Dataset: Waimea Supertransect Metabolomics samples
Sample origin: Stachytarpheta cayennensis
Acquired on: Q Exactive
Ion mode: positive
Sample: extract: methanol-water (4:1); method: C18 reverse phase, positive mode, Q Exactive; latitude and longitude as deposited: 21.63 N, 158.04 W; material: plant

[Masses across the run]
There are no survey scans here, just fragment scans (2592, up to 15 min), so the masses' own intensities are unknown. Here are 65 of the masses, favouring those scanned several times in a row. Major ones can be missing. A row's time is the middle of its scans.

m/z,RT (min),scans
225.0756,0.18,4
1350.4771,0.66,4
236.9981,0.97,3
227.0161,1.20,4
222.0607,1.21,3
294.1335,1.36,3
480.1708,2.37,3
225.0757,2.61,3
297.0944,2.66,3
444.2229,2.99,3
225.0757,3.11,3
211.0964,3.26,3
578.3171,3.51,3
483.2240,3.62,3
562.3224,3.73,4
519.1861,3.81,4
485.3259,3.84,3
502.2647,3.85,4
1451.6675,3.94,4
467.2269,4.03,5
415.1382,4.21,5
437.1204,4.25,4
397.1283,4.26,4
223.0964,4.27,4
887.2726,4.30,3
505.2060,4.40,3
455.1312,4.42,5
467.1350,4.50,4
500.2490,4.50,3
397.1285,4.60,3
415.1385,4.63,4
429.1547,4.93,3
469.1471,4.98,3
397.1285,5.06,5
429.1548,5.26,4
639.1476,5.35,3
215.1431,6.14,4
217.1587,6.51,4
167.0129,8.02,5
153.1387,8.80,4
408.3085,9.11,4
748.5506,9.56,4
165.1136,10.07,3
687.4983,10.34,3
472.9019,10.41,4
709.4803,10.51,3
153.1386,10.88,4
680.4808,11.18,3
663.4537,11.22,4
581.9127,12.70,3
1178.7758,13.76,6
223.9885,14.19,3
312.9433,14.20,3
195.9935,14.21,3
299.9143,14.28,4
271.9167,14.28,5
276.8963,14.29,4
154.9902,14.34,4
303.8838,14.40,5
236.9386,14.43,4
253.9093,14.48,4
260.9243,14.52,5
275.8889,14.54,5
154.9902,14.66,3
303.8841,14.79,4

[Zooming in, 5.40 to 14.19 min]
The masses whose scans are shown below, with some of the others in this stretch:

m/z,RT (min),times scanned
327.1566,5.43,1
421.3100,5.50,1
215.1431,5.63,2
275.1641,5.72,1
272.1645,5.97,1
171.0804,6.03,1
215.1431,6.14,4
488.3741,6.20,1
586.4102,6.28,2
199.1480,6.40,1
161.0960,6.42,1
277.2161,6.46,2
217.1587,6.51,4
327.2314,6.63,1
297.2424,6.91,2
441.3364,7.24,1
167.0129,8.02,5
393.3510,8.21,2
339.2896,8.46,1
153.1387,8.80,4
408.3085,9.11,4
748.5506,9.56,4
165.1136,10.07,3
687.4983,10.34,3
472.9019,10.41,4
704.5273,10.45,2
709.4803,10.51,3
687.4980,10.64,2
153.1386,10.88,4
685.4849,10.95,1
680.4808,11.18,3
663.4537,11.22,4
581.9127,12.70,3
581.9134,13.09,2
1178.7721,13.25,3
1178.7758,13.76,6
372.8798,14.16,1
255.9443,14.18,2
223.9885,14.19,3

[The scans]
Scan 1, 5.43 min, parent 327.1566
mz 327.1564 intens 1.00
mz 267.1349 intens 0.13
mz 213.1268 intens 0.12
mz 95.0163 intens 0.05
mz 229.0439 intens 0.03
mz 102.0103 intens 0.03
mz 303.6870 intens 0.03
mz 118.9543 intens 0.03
Tentative composition C18H24NaO4+.

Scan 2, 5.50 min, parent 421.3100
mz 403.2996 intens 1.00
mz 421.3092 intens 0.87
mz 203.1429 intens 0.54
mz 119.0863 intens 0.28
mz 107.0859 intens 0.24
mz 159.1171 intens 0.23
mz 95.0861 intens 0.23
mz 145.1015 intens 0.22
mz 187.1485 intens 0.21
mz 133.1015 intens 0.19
Ion formula C29H41O2+; adduct and structure open.
Peaks:
95.0861 C7H11+
107.0859 C8H11+
119.0863 C9H11+
133.1015 C10H13+
145.1015 C11H13+
159.1171 C12H15+
187.1485 C14H19+
203.1429 C14H19O+
403.2996 C29H39O+ (H2O lost)
421.3092 precursor

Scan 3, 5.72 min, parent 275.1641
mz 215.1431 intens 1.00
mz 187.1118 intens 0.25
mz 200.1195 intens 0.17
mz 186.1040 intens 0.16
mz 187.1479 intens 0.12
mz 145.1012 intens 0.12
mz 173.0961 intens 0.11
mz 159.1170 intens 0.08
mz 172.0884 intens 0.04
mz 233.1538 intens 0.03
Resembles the [M+H-H2O]+ spectrum of 3-(2,2-dimethyl(2H-3,4,5,6-tetrahydropyran-4-yl))-3-(4-methylphenyl)propanoic acid (Cc1ccc(C(CC(=O)O)C2CCOC(C)(C)C2)cc1, m/z 259.1693); the precursor differs by +O. (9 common, 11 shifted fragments) Ion formula C17H23O3+. The formula is firmer than the structure.
Peaks:
145.1012 C11H13+
159.1170 C12H15+
173.0961 C12H13O+
186.1040 C13H14O+•
187.1118 C13H15O+ (C4H8O2 lost)
200.1195 C14H16O+•
215.1431 C15H19O+ (C2H4O2 lost)
233.1538 C15H21O2+ (C2H2O lost)

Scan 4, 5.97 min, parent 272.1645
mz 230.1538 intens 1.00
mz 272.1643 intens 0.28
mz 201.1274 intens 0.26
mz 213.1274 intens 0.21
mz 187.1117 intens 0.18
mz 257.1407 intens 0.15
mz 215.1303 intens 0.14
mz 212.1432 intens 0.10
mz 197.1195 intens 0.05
Ion formula C17H22NO2+; adduct and structure open.
Peaks:
187.1117 C13H15O+ (C4H7NO lost)
201.1274 C14H17O+ (C3H5NO lost)
212.1432 C15H18N+ (C2H4O2 lost)
213.1274 C15H17O+ (C2H5NO lost)
215.1303 C14H17NO+•
230.1538 C15H20NO+ (C2H2O lost)
257.1407 C16H19NO2+•
272.1643 precursor

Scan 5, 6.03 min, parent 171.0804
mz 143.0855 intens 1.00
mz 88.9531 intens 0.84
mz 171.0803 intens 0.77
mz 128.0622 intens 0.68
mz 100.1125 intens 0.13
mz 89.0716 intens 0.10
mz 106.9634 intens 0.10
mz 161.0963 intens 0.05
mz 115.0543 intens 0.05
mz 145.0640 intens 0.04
Ion formula C12H11O+; adduct and structure open.
Peaks:
115.0543 C9H7+ (C3H4O lost)
128.0622 C10H8+•
143.0855 C11H11+ (CO lost)
145.0640 C10H9O+ (C2H2 lost)
171.0803 precursor

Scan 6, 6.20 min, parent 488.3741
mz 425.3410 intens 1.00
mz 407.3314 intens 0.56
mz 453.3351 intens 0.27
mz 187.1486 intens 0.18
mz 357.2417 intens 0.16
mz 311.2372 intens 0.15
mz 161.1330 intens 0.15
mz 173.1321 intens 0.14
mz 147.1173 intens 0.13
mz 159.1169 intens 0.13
C30H50NO4+; most likely C30H46O4 as [M+NH4]+. No structure assigned.
Peaks:
147.1173 C11H15+
159.1169 C12H15+
161.1330 C12H17+
173.1321 C13H17+
187.1486 C14H19+
311.2372 C22H31O+
357.2417 C23H33O3+
407.3314 C29H43O+
425.3410 C29H45O2+ (CH5NO2 lost)

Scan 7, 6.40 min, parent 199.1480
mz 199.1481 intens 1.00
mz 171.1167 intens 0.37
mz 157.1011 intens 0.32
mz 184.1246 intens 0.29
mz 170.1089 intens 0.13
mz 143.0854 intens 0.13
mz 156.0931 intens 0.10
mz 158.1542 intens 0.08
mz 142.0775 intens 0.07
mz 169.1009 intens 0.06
Ion formula C15H19+; adduct and structure open.
Peaks:
142.0775 C11H10+•
143.0854 C11H11+ (C4H8 lost)
156.0931 C12H12+•
157.1011 C12H13+ (C3H6 lost)
169.1009 C13H13+ (C2H6 lost)
170.1089 C13H14+•
171.1167 C13H15+ (C2H4 lost)
184.1246 C14H16+•
199.1481 precursor

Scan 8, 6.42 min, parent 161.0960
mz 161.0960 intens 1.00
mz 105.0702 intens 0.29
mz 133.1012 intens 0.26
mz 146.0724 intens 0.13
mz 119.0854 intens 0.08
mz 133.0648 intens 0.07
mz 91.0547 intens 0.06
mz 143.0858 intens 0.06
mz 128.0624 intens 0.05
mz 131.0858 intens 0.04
Ion formula C11H13O+; adduct and structure open.
Peaks:
91.0547 C7H7+ (C4H6O lost)
105.0702 C8H9+ (C3H4O lost)
119.0854 C9H11+ (C2H2O lost)
128.0624 C10H8+•
131.0858 C10H11+ (CH2O lost)
133.0648 C9H9O+ (C2H4 lost)
133.1012 C10H13+ (CO lost)
143.0858 C11H11+ (H2O lost)
146.0724 C10H10O+•
161.0960 precursor

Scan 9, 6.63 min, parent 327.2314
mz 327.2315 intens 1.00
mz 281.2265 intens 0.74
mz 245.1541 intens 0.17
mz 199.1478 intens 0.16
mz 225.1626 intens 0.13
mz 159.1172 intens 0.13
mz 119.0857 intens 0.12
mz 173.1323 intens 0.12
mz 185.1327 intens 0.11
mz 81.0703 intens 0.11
Ion formula C22H31O2+; adduct and structure open.
Peaks:
81.0703 C6H9+
119.0857 C9H11+
159.1172 C12H15+
173.1323 C13H17+
185.1327 C14H17+
199.1478 C15H19+
245.1541 C16H21O2+ (C6H10 lost)
281.2265 C21H29+ (CH2O2 lost)
327.2315 precursor

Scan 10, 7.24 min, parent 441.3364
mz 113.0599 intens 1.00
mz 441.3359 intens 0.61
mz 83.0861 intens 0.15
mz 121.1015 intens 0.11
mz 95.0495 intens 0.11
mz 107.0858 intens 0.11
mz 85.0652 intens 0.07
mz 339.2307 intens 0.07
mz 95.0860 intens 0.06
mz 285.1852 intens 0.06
Ion formula C29H45O3+; adduct and structure open. Likely class: Steroids and steroid derivatives.
Peaks:
83.0861 C6H11+
85.0652 C5H9O+
95.0495 C6H7O+
95.0860 C7H11+
107.0858 C8H11+
113.0599 C6H9O2+
121.1015 C9H13+
285.1852 C19H25O2+
441.3359 precursor

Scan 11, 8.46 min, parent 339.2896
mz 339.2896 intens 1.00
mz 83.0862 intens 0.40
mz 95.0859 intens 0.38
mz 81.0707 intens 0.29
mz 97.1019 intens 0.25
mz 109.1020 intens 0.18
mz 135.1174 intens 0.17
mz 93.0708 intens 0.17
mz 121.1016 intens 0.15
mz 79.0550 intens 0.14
C21H39O3+; most likely C21H40O4 as [M+H-H2O]+. No structure assigned. Likely class: Glycerolipids.
Peaks:
79.0550 C6H7+
81.0707 C6H9+
83.0862 C6H11+
93.0708 C7H9+
95.0859 C7H11+
97.1019 C7H13+
109.1020 C8H13+
121.1016 C9H13+
135.1174 C10H15+
339.2896 precursor

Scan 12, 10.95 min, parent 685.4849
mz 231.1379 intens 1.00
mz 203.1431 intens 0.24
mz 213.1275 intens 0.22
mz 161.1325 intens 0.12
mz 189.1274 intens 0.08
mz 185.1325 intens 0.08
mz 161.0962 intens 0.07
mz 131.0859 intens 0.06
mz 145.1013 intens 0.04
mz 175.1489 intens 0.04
Small ions: 161.1325 C12H17+, 131.0859 C10H11+. Ranked ion formulas (unconfirmed): C33H69N2O12+, score 0.38. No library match.

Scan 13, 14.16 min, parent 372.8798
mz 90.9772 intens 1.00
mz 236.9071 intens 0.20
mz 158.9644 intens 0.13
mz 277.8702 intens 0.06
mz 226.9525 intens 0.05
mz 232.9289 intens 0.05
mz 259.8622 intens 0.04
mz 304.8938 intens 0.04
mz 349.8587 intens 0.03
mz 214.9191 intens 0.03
Likely inorganic or metal-containing ion.

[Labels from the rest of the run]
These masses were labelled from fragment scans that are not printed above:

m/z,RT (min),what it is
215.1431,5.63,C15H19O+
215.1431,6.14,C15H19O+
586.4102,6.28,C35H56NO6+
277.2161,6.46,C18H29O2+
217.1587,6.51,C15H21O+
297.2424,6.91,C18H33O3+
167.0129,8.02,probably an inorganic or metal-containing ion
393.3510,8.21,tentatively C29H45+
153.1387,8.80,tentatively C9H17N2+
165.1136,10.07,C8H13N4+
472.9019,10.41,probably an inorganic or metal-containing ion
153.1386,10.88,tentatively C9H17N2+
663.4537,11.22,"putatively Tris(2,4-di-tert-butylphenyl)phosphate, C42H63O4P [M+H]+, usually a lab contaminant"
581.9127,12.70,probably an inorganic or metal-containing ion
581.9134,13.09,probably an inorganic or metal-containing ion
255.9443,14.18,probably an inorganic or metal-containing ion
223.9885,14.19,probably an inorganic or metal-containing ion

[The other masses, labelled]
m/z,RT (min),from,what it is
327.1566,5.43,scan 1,tentatively C18H24NaO4+
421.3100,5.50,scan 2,C29H41O2+
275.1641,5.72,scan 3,C17H23O3+
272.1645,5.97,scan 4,C17H22NO2+
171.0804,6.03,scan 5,C12H11O+
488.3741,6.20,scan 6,probably C30H46O4 [M+NH4]+
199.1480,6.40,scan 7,C15H19+
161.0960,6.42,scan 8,C11H13O+
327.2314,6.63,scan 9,C22H31O2+
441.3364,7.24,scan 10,C29H45O3+
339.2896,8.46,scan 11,probably C21H40O4 [M+H-H2O]+
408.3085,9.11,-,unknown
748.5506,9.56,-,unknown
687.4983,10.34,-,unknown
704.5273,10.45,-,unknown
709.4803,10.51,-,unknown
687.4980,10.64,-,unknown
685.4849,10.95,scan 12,unknown
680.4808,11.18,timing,"probably [M+NH4]+ of the molecule that gives 663.4537 (putatively Tris(2,4-di-tert-butylphenyl)phosphate), usually a lab contaminant"
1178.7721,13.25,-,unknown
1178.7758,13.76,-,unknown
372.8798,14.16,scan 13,probably an inorganic or metal-containing ion

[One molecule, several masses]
- At 11.22 min, 2 masses probably come from one molecule, putatively Tris(2,4-di-tert-butylphenyl)phosphate (C42H63O4P), usually a lab contaminant: 663.4537 [M+H]+ and 680.4808 [M+NH4]+.